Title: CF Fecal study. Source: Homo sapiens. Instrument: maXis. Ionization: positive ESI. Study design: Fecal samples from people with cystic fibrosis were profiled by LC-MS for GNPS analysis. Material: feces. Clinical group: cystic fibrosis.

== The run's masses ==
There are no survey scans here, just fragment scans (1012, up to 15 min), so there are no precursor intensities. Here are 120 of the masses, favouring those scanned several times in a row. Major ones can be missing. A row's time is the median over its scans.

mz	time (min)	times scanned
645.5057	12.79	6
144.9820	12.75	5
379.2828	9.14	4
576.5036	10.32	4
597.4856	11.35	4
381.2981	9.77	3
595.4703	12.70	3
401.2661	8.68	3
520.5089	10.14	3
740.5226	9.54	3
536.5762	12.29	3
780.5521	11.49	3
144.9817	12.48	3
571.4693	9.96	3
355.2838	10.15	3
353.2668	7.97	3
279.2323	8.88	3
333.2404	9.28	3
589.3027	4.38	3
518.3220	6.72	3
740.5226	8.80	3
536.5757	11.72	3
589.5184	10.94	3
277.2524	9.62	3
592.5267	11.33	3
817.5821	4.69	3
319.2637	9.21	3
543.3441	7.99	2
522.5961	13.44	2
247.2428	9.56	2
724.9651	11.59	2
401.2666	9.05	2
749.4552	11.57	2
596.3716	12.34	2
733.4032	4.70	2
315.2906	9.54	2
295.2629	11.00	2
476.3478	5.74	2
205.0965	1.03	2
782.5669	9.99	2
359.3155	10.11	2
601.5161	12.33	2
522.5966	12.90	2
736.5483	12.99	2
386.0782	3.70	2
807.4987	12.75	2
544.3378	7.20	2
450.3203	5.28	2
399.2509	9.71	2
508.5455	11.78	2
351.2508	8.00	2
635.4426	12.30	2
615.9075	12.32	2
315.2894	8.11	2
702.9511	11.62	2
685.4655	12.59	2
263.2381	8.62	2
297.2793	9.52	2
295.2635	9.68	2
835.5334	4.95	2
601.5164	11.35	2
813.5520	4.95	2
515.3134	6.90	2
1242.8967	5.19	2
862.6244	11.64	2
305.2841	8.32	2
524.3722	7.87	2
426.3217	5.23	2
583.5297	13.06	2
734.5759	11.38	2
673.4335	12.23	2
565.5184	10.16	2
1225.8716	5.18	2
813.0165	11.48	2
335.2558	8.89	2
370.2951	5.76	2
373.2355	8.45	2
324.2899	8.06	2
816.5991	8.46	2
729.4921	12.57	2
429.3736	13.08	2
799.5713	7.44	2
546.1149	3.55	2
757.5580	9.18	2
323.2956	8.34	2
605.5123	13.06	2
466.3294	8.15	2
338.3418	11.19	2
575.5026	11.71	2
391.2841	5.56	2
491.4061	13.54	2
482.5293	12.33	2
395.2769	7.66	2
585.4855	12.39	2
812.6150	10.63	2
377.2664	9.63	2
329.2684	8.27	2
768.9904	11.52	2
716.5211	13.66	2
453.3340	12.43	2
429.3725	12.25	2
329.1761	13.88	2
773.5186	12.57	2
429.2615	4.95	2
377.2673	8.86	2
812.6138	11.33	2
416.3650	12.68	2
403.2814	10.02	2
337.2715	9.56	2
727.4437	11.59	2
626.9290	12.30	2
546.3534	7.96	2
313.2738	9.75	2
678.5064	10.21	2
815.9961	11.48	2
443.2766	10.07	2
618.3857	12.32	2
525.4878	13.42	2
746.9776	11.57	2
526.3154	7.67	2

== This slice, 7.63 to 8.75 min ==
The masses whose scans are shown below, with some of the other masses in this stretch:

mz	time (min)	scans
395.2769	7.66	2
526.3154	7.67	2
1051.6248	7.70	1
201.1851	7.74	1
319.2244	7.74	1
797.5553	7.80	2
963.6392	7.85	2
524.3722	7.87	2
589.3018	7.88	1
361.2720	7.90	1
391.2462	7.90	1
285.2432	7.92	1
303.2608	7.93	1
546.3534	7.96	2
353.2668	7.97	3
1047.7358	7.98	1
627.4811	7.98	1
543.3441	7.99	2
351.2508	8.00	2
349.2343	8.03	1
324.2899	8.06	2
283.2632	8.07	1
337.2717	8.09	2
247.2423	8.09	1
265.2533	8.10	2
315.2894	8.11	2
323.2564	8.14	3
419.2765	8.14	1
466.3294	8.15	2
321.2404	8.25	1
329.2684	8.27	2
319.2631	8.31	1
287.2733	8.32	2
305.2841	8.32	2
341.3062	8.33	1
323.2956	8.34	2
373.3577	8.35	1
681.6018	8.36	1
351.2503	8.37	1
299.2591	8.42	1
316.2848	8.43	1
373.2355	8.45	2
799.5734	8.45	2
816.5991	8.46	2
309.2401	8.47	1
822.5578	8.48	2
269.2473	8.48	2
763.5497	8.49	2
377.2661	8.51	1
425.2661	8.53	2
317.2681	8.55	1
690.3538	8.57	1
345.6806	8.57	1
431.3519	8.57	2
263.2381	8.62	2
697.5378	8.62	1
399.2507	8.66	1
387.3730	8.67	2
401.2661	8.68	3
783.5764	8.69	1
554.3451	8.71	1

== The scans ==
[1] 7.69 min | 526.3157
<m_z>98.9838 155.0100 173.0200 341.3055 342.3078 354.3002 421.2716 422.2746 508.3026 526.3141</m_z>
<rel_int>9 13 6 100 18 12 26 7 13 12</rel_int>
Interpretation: Composition C24H49NO9P+; not identified further. Confidence 1.00. Class: Glycerophospholipids.
Peaks:
  m/z 98.9838 H4O4P+
  m/z 155.0100 C3H8O5P+
  m/z 173.0200 C3H10O6P+
  m/z 341.3055 C21H41O3+
  m/z 354.3002 C21H40NO3+
  m/z 421.2716 C21H42O6P+
  m/z 508.3026 C24H47NO8P+ (loss of H2O)
  m/z 526.3141 precursor

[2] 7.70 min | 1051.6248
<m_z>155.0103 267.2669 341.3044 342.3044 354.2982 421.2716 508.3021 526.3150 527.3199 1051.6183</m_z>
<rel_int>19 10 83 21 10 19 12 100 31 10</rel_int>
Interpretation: Composition C48H97N2O18P2+; not identified further. Confidence 0.95. Class: Glycerophospholipids.
Peaks:
  m/z 155.0103 C3H8O5P+
  m/z 267.2669 C18H35O+
  m/z 341.3044 C21H41O3+
  m/z 354.2982 C21H40NO3+
  m/z 1051.6183 precursor

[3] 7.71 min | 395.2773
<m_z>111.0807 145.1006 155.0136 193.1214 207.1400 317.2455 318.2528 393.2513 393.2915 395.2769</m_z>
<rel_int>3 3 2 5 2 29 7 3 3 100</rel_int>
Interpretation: Low-mass fragments fit 145.1006 C11H13+, 111.0807 C7H11O+. Ranked ion formulas (unconfirmed): C23H39O5+ 0.17. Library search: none.

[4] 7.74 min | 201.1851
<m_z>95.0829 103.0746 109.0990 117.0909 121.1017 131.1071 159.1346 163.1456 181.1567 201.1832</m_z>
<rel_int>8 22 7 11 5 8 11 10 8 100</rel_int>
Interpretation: Composition C12H25O2+; not identified further. This scan alone may not settle the call.

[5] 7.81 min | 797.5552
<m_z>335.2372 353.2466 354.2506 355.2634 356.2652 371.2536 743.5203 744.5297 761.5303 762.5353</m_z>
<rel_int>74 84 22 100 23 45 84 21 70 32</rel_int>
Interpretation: Ion formula probably C48H77O9+. Confidence 0.55.
Possible structures for C48H76O9 [M+H]+ (probability):
  CC(CCC(=O)OC1CCC2(C)C(C1)CC(O)C1C2CC(O)C2(C)C(C(C)CCC(=O)O)CCC12)C1CCC2C3C(=O)CC4CC(O)CCC4(C)C3CC(O)C12C (in silico) (0.19)
  none of these (0.81)
Peaks:
  m/z 335.2372 C24H31O+
  m/z 353.2466 C24H33O2+
  m/z 355.2634 C24H35O2+
  m/z 743.5203 C48H71O6+ (loss of 3 H2O)
  m/z 744.5297 C48H72O6+•
  m/z 761.5303 C48H73O7+ (loss of 2 H2O)

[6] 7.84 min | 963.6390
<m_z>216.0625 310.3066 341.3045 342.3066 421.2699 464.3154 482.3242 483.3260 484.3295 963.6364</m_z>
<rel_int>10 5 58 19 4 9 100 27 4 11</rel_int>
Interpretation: Composition C46H97N2O14P2+; not identified further. Confidence 0.95. Class: Glycerophospholipids.
Peaks:
  m/z 216.0625 C5H15NO6P+
  m/z 341.3045 C21H41O3+
  m/z 464.3154 C30H42NO3+
  m/z 963.6364 precursor

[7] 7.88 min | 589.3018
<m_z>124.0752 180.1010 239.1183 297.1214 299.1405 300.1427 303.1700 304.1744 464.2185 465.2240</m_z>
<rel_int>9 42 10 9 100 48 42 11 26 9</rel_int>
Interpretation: Tentatively C=CC1=C(C)C(Cc2[nH]c(Cc3[nH]c(C=C4NC(=O)C(C)=C4CC)c(C)c3CCC(=O)O)c(CCC(=O)O)c2C)NC1=O or a related isomer (C33H40N4O6, [M+H]+). Confidence 0.51. Class: Tetrapyrroles and derivatives.
Peaks:
  m/z 124.0752 C7H10NO+
  m/z 180.1010 C10H14NO2+
  m/z 239.1183 C15H15N2O+
  m/z 297.1214 C17H17N2O3+
  m/z 303.1700 C17H23N2O3+

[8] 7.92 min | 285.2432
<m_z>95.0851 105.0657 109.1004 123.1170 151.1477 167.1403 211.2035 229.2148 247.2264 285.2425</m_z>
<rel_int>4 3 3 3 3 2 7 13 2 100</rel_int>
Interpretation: Likely formula C17H32O3 ([M+H]+, ion C17H33O3+). Confidence 0.81.
Peaks:
  m/z 95.0851 C7H11+
  m/z 109.1004 C8H13+
  m/z 123.1170 C9H15+
  m/z 151.1477 C11H19+
  m/z 229.2148 C14H29O2+ (loss of C3H4O)
  m/z 247.2264 C14H31O3+ (loss of C3H2)
  m/z 285.2425 precursor

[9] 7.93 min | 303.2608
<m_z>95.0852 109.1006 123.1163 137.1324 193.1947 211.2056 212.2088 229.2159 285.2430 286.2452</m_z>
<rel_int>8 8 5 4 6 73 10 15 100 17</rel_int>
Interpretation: Low-mass fragments fit 95.0852 C7H11+. Formula: undetermined. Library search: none.

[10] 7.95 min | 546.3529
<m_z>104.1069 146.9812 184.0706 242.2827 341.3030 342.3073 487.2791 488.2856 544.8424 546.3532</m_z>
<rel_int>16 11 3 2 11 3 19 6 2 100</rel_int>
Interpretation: [M+Na]+ of C26H54NO7P. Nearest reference: LPC 18:0; the fit is partial. Compound class: lysophosphatidylcholine.
Peaks:
  m/z 104.1069 C5H14NO+
  m/z 146.9812 C2H5NaO4P+
  m/z 341.3030 C21H41O3+
  m/z 487.2791 C23H45NaO7P+ (loss of C3H9N)
  m/z 546.3532 precursor

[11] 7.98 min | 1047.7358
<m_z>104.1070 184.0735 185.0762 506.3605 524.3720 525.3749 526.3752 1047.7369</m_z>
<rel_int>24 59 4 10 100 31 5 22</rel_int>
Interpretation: Elutes with scan 10, and the two masses fit one molecule, C26H54NO7P, as [M+Na]+ there and [2M+H]+ here. That would make the ion C52H109N2O14P2+.

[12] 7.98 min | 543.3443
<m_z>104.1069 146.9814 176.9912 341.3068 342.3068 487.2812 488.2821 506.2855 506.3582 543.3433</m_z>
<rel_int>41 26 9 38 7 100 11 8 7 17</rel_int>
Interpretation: Precursor loses C4H8 to 487.2812. Low-mass fragments fit 104.1069 C5H14NO+. Often a marker: 104.1069 (choline); isomers are possible. Formula: undetermined. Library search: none.

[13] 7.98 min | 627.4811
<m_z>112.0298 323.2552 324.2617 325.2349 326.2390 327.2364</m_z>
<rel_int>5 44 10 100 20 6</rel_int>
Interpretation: Ion formula probably C34H68NaO8+. Confidence 0.76.
Peaks:
  m/z 323.2552 C18H36NaO3+

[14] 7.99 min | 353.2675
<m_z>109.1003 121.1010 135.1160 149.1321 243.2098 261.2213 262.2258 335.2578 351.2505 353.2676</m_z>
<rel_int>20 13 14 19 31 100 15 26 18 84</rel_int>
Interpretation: A weak lead: MG 18:3, C21H36O4, [M+H]+. Confidence 0.51.
Peaks:
  m/z 109.1003 C8H13+
  m/z 121.1010 C9H13+
  m/z 135.1160 C10H15+
  m/z 149.1321 C11H17+
  m/z 243.2098 C18H27+
  m/z 261.2213 C18H29O+ (loss of C3H8O3)
  m/z 335.2578 C21H35O3+ (loss of H2O)
  m/z 353.2676 precursor

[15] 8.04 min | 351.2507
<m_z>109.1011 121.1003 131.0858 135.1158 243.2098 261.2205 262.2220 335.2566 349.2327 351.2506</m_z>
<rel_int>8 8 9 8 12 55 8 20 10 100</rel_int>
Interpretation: Ion formula probably C19H36NaO4+. Confidence 0.66.
Possible structures for C19H36O4 [M+Na]+ (probability):
  2-octanoyloxypropyl octanoate, CCCCCCCC(=O)OCC(C)OC(=O)CCCCCCC (0.23)
  none of these (0.77)
Peaks:
  m/z 109.1011 C8H13+
  m/z 121.1003 C9H13+
  m/z 131.0858 C10H11+
  m/z 135.1158 C10H15+
  m/z 243.2098 C18H27+
  m/z 261.2205 C18H29O+
  m/z 351.2506 precursor

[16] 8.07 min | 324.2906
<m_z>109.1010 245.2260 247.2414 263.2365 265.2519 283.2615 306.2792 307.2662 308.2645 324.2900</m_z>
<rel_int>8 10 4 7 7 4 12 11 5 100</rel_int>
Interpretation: Composition C20H38NO2+; not identified further. Confidence 1.00.
Peaks:
  m/z 109.1010 C8H13+
  m/z 245.2260 C18H29+
  m/z 247.2414 C18H31+ (loss of C2H7NO2)
  m/z 263.2365 C18H31O+ (loss of C2H7NO)
  m/z 265.2519 C18H33O+ (loss of C2H5NO)
  m/z 283.2615 C18H35O2+ (loss of C2H3N)
  m/z 306.2792 C20H36NO+ (loss of H2O)
  m/z 324.2900 precursor

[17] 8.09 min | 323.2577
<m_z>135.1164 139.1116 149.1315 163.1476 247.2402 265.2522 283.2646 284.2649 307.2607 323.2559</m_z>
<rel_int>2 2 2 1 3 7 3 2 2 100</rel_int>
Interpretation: Ion formula probably C18H36NaO3+. Confidence 0.85.
Peaks:
  m/z 135.1164 C10H15+
  m/z 139.1116 C9H15O+
  m/z 149.1315 C11H17+
  m/z 163.1476 C12H19+
  m/z 265.2522 C18H33O+
  m/z 323.2559 precursor

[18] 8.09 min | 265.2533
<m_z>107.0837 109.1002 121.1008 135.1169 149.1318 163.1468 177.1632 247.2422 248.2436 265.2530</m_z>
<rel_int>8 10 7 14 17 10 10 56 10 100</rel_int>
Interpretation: Likely formula C18H34O2 ([M+H-H2O]+, ion C18H33O+). Confidence 0.80. Class: Fatty Acyls.
Peaks:
  m/z 109.1002 C8H13+
  m/z 121.1008 C9H13+
  m/z 135.1169 C10H15+
  m/z 149.1318 C11H17+
  m/z 163.1468 C12H19+
  m/z 177.1632 C13H21+ (loss of C5H12O)
  m/z 247.2422 C18H31+ (loss of H2O)
  m/z 265.2530 precursor

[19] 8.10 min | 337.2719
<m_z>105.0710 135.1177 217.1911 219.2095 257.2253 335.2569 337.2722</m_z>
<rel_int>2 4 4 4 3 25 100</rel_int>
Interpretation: Composition C19H38NaO3+; not identified further. This ion alone may not settle the call.

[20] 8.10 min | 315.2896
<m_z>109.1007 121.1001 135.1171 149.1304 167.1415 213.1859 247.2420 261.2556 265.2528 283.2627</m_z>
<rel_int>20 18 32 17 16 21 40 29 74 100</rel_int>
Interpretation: Likely formula C19H38O3 ([M+H]+, ion C19H39O3+). Confidence 0.98. Class: Fatty Acyls.
Peaks:
  m/z 109.1007 C8H13+
  m/z 121.1001 C9H13+
  m/z 135.1171 C10H15+
  m/z 247.2420 C18H31+
  m/z 261.2556 C19H33+ (loss of 3 H2O)
  m/z 265.2528 C18H33O+
  m/z 283.2627 C18H35O2+ (loss of CH4O)

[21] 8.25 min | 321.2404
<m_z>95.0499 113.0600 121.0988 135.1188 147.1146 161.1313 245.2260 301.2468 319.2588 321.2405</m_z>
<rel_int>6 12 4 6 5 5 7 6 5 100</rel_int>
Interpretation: Composition C18H34NaO3+; not identified further. This ion alone may not settle the call. Confidence 0.92.
Peaks:
  m/z 113.0600 C6H9O2+
  m/z 161.1313 C12H17+
  m/z 245.2260 C18H29+
  m/z 321.2405 precursor

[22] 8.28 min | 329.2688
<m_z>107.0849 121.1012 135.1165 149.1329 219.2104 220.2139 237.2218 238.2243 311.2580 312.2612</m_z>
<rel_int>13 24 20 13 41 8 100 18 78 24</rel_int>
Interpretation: Probably MG 16:1, C19H36O4, as [M+H]+. Confidence 0.77.
Peaks:
  m/z 107.0849 C8H11+
  m/z 121.1012 C9H13+
  m/z 135.1165 C10H15+
  m/z 149.1329 C11H17+
  m/z 219.2104 C16H27+
  m/z 237.2218 C16H29O+ (loss of C3H8O3)
  m/z 311.2580 C19H35O3+ (loss of H2O)

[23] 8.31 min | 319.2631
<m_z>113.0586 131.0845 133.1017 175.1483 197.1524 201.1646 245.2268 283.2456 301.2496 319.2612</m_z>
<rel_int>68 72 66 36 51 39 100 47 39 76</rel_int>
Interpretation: Composition C21H35O2+; not identified further. Confidence 1.00.
Peaks:
  m/z 113.0586 C6H9O2+
  m/z 131.0845 C10H11+
  m/z 133.1017 C10H13+
  m/z 175.1483 C13H19+
  m/z 197.1524 C12H21O2+
  m/z 245.2268 C18H29+ (loss of C3H6O2)
  m/z 319.2612 precursor

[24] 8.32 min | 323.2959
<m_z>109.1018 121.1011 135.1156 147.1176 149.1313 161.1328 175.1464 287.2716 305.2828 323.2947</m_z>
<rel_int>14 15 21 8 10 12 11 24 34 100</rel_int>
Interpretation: Composition C21H39O2+; not identified further. This ion alone may not settle the call. Confidence 0.95.
Peaks:
  m/z 109.1018 C8H13+
  m/z 121.1011 C9H13+
  m/z 135.1156 C10H15+
  m/z 149.1313 C11H17+
  m/z 161.1328 C12H17+
  m/z 287.2716 C21H35+ (loss of 2 H2O)
  m/z 305.2828 C21H37O+ (loss of H2O)
  m/z 323.2947 precursor

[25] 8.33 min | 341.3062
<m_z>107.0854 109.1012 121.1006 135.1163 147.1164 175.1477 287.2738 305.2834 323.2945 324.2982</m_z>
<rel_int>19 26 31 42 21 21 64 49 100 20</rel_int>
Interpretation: Composition C21H41O3+; not identified further. Confidence 1.00.
Peaks:
  m/z 107.0854 C8H11+
  m/z 109.1012 C8H13+
  m/z 121.1006 C9H13+
  m/z 135.1163 C10H15+
  m/z 147.1164 C11H15+
  m/z 175.1477 C13H19+
  m/z 287.2738 C21H35+ (loss of 3 H2O)
  m/z 305.2834 C21H37O+ (loss of 2 H2O)
  m/z 323.2945 C21H39O2+ (loss of H2O)

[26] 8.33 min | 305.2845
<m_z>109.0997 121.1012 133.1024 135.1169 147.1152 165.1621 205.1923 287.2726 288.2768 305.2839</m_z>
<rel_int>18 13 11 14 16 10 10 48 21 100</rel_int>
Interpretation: Composition C21H37O+; not identified further. This scan alone may not settle the call.

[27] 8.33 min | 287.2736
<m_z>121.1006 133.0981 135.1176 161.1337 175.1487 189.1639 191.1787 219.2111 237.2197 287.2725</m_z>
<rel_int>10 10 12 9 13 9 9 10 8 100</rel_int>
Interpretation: Composition C21H35+; not identified further. This ion alone may not settle the call. Confidence 0.96.
Peaks:
  m/z 121.1006 C9H13+
  m/z 175.1487 C13H19+
  m/z 189.1639 C14H21+ (loss of C7H14)
  m/z 191.1787 C14H23+ (loss of C7H12)
  m/z 219.2111 C16H27+ (loss of C5H8)
  m/z 287.2725 precursor

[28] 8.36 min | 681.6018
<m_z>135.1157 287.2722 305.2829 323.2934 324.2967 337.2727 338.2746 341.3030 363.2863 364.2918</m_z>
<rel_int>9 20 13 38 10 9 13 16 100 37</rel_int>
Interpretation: Composition C42H81O6+; not identified further. This scan alone may not settle the call. Confidence 0.93.
Peaks:
  m/z 135.1157 C10H15+
  m/z 287.2722 C21H35+
  m/z 305.2829 C21H37O+
  m/z 323.2934 C21H39O2+
  m/z 337.2727 C21H37O3+
  m/z 341.3030 C21H41O3+
  m/z 363.2863 C23H39O3+

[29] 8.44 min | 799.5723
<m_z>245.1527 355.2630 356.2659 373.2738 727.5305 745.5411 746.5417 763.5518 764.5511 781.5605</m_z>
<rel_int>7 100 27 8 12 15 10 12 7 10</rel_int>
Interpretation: Tentatively CC(CCC(=O)OC1CCC2(C)C(C1)CC(O)C1C2CC(O)C2(C)C(C(C)CCC(=O)O)CCC12)C1CCC2C3C(O)CC4CC(O)CCC4(C)C3CC(O)C12C or a related isomer (C48H78O9, [M+H]+). Confidence 0.52.
Possible structures for C48H78O9 [M+H]+ (probability):
  CC(CCC(=O)OC1CCC2(C)C(C1)CC(O)C1C2CC(O)C2(C)C(C(C)CCC(=O)O)CCC12)C1CCC2C3C(O)CC4CC(O)CCC4(C)C3CC(O)C12C (0.35)
  CC(CCC(=O)OC(=O)CCC(C)C1CCC2C3C(O)CC4CC(O)CCC4(C)C3CC(O)C12C)C1CCC2C3C(O)CC4CC(O)CCC4(C)C3CC(O)C12C (0.07)
  none of these (0.58)
Peaks:
  m/z 245.1527 C16H21O2+
  m/z 355.2630 C24H35O2+
  m/z 373.2738 C24H37O3+
  m/z 727.5305 C48H71O5+
  m/z 745.5411 C48H73O6+ (loss of 3 H2O)
  m/z 746.5417 C48H74O6+•
  m/z 763.5518 C48H75O7+ (loss of 2 H2O)
  m/z 781.5605 C48H77O8+ (loss of H2O)

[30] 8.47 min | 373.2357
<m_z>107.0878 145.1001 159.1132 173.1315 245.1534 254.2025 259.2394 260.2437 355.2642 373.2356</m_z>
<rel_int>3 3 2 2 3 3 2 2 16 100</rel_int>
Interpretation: Low-mass fragments fit 173.1315 C13H17+, 145.1001 C11H13+. Formula: undetermined. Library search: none.

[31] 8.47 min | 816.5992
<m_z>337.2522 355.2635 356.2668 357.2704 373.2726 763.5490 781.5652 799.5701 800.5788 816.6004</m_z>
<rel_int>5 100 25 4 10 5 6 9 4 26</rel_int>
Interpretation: Elutes with scan 29, and the two masses fit one molecule, C48H78O9, as [M+H]+ there and [M+NH4]+ here. The ion is then C48H82NO9+.
Possible structures for C48H78O9 [M+NH4]+ (probability):
  CC(CCC(=O)OC1CCC2(C)C(C1)CC(O)C1C2CC(O)C2(C)C(C(C)CCC(=O)O)CCC12)C1CCC2C3C(O)CC4CC(O)CCC4(C)C3CC(O)C12C (0.38)
  CC(CCC(=O)OC(=O)CCC(C)C1CCC2C3C(O)CC4CC(O)CCC4(C)C3CC(O)C12C)C1CCC2C3C(O)CC4CC(O)CCC4(C)C3CC(O)C12C (0.09)
  CC(CCC(=O)O)C1CCC2C3C(O)CC4CCCC(C5CC(O)CC6CC(O)C7C8CCC(C(C)CCC(=O)O)C8(C)C(O)CC7C65C)C4(C)C3CC(O)C12C (0.06)
  none of these (0.47)
Peaks:
  m/z 337.2522 C24H33O+
  m/z 355.2635 C24H35O2+
  m/z 373.2726 C24H37O3+
  m/z 763.5490 C48H75O7+ (loss of 2 H2O + NH3)
  m/z 799.5701 C48H79O9+ (loss of NH3)
  m/z 816.6004 precursor

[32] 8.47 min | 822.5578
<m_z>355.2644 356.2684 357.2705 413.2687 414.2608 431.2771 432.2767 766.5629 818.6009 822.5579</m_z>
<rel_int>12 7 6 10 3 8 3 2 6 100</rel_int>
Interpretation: Ion formula probably C48H78NaO9+. What was isolated is the M+1 isotope of that ion. Confidence 0.60.

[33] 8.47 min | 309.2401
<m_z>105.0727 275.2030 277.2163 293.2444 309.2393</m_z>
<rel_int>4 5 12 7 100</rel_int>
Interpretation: Composition C17H34NaO3+; not identified further. This ion alone may not settle the call.

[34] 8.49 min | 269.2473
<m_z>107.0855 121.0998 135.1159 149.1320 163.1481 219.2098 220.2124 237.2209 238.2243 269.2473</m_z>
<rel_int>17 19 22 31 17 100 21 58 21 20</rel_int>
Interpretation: A weak lead: FA 16:1 methyl ester, C17H32O2, [M+H]+. This scan alone may not settle the call. Confidence 0.53.
Peaks:
  m/z 107.0855 C8H11+
  m/z 135.1159 C10H15+
  m/z 219.2098 C16H27+
  m/z 237.2209 C16H29O+ (loss of CH4O)
  m/z 269.2473 precursor

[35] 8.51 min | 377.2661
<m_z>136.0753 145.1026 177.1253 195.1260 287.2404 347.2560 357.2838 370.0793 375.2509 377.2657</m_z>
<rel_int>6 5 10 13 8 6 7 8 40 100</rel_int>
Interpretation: Ion formula probably C21H38NaO4+. This scan alone may not settle the call.

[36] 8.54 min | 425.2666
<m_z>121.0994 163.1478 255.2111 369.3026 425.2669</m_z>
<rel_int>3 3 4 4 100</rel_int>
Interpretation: Ion formula probably C25H38NaO4+. This scan alone may not settle the call. Confidence 0.70.
Possible structures for C25H38O4 [M+Na]+ (probability):
  COC(=O)CCC(=O)OCC12C=CC3(CCC4C(C)(C)CCCC4(C)C3CC1)C2 (0.14)
  COC(=O)CCC(=O)OCC1(C)CCCC2(C)C1CCC13C=CC(C)(CCC12)C3 (0.05)
  none of these (0.81)
Peaks:
  m/z 163.1478 C12H19+
  m/z 255.2111 C19H27+
  m/z 425.2669 precursor

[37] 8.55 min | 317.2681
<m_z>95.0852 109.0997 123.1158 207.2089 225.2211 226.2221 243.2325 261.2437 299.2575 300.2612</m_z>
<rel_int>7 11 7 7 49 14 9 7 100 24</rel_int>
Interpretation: A weak lead: MG 15:0, C18H36O4, [M+H]+. This scan alone may not settle the call. Confidence 0.64.
Peaks:
  m/z 95.0852 C7H11+
  m/z 123.1158 C9H15+
  m/z 225.2211 C15H29O+ (loss of C3H8O3)
  m/z 243.2325 C15H31O2+ (loss of C3H6O2)
  m/z 299.2575 C18H35O3+ (loss of H2O)

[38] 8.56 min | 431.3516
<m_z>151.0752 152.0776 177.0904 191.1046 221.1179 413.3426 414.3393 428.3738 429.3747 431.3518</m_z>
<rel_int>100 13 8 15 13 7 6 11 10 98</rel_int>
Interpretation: Ion formula probably C28H47O3+. This scan alone may not settle the call. Confidence 0.76.
Peaks:
  m/z 151.0752 C9H11O2+
  m/z 177.0904 C11H13O2+
  m/z 221.1179 C13H17O3+
  m/z 413.3426 C28H45O2+ (loss of H2O)
  m/z 431.3518 precursor

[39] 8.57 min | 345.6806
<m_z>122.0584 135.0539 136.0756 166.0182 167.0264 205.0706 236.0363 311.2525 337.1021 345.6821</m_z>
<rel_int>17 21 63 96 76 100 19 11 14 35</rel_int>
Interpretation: Low-mass fragments fit 136.0756 C8H10NO+. Often a marker: 136.0756 (tyrosine immonium); isomers are possible. Formula: undetermined. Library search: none.

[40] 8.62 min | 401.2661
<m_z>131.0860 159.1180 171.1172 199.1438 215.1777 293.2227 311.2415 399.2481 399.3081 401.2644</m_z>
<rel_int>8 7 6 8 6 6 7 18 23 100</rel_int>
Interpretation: Ion formula probably C23H38NaO4+. This scan alone may not settle the call.

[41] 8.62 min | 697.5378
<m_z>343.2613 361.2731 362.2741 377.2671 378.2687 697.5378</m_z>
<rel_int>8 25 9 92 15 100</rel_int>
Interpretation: Ion formula probably C42H74NaO6+. Confidence 0.72.
Peaks:
  m/z 361.2731 C23H37O3+
  m/z 697.5378 precursor

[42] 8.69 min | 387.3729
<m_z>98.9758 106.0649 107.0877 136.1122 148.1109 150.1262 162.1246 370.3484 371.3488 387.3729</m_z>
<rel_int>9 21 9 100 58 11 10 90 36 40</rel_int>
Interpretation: Low-mass fragments fit 148.1109 C10H14N+, 136.1122 C9H14N+, 106.0649 C7H8N+. Formula: undetermined. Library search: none.

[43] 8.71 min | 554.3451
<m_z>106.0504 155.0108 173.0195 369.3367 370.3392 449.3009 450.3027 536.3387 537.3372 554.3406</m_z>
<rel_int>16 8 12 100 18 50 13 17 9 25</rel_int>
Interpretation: A weak lead: LPS 20:0, C26H52NO9P, [M+H]+. Confidence 0.58.
Peaks:
  m/z 106.0504 C3H8NO3+
  m/z 155.0108 C3H8O5P+
  m/z 173.0195 C3H10O6P+
  m/z 369.3367 C23H45O3+
  m/z 449.3009 C23H46O6P+
  m/z 554.3406 precursor

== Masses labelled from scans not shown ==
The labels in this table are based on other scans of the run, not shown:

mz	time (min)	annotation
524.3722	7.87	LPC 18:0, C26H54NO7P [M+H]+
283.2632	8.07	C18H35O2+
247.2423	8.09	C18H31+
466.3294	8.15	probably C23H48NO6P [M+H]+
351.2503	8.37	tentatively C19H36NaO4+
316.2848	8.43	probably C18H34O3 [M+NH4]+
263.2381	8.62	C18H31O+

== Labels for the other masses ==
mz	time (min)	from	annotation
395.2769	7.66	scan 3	unlabelled
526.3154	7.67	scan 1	C24H49NO9P+
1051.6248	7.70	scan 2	C48H97N2O18P2+
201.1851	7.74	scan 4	probably C12H25O2+
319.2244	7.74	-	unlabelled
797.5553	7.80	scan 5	tentatively C48H77O9+
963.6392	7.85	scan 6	C46H97N2O14P2+
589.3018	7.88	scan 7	tentatively C=CC1=C(C)C(Cc2[nH]c(Cc3[nH]c(C=C4NC(=O)C(C)=C4CC)c(C)c3CCC(=O)O)c(CCC(=O)O)c2C)NC1=O or an isomer, C33H40N4O6 [M+H]+
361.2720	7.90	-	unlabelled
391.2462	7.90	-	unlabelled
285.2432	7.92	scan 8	probably C17H32O3 [M+H]+
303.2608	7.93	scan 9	unlabelled
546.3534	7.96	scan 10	tentatively LPC 18:0 or an isomer, C26H54NO7P [M+Na]+
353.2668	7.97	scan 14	tentatively MG 18:3, C21H36O4 [M+H]+
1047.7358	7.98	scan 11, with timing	probably [2M+H]+ of the molecule that gives 546.3534 (tentatively LPC 18:0 or an isomer)
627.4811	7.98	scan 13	tentatively C34H68NaO8+
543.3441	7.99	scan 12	unlabelled
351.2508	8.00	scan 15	tentatively C19H36NaO4+
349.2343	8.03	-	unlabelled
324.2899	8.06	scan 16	C20H38NO2+
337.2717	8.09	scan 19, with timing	probably [M+Na]+ of the molecule that gives 315.2894 (C19H38O3)
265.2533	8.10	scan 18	probably C18H34O2 [M+H-H2O]+
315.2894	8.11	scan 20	probably C19H38O3 [M+H]+
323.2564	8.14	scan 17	tentatively C18H36NaO3+
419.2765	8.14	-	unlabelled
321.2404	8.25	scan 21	probably C18H34NaO3+
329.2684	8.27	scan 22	likely MG 16:1, C19H36O4 [M+H]+
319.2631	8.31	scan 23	C21H35O2+
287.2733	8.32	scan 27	probably C21H35+
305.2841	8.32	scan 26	probably C21H37O+
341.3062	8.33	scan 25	C21H41O3+
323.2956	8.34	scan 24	probably C21H39O2+
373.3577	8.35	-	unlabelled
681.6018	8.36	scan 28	probably C42H81O6+
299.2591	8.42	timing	probably [M+H]+ of the molecule that gives 316.2848 (C18H34O3)
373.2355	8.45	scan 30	unlabelled
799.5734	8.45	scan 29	tentatively CC(CCC(=O)OC1CCC2(C)C(C1)CC(O)C1C2CC(O)C2(C)C(C(C)CCC(=O)O)CCC12)C1CCC2C3C(O)CC4CC(O)CCC4(C)C3CC(O)C12C or an isomer, C48H78O9 [M+H]+
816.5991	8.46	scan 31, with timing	probably [M+NH4]+ of the molecule that gives 799.5734 (C48H78O9)
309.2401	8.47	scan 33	probably C17H34NaO3+
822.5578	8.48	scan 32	perhaps an isotope peak of C48H78NaO9+
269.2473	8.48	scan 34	tentatively FA 16:1 methyl ester, C17H32O2 [M+H]+
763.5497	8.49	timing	probably [M+H-2H2O]+ of the molecule that gives 799.5734 (C48H78O9)
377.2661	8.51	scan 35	tentatively C21H38NaO4+
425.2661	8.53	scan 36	tentatively C25H38NaO4+
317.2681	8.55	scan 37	tentatively MG 15:0, C18H36O4 [M+H]+
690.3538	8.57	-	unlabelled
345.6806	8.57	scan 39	unlabelled
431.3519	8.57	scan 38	tentatively C28H47O3+
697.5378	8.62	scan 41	tentatively C42H74NaO6+
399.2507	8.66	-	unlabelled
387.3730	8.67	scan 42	unlabelled
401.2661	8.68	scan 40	tentatively C23H38NaO4+
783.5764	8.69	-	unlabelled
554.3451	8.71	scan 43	tentatively LPS 20:0, C26H52NO9P [M+H]+

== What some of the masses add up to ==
- At 7.96 min, 2 masses probably come from one molecule, tentatively LPC 18:0 or an isomer (C26H54NO7P): 546.3534 [M+Na]+ and 1047.7358 [2M+H]+.
- At 8.11 min, 2 masses probably come from one molecule, C19H38O3: 315.2894 [M+H]+ and 337.2717 [M+Na]+.
- At 8.43 min, 2 masses probably come from one molecule, C18H34O3: 316.2848 [M+NH4]+ and 299.2591 [M+H]+.
- At 8.45 min, 3 masses probably come from one molecule, tentatively CC(CCC(=O)OC1CCC2(C)C(C1)CC(O)C1C2CC(O)C2(C)C(C(C)CCC(=O)O)CCC12)C1CCC2C3C(O)CC4CC(O)CCC4(C)C3CC(O)C12C or an isomer (C48H78O9): 799.5734 [M+H]+, 816.5991 [M+NH4]+ and 763.5497 [M+H-2H2O]+.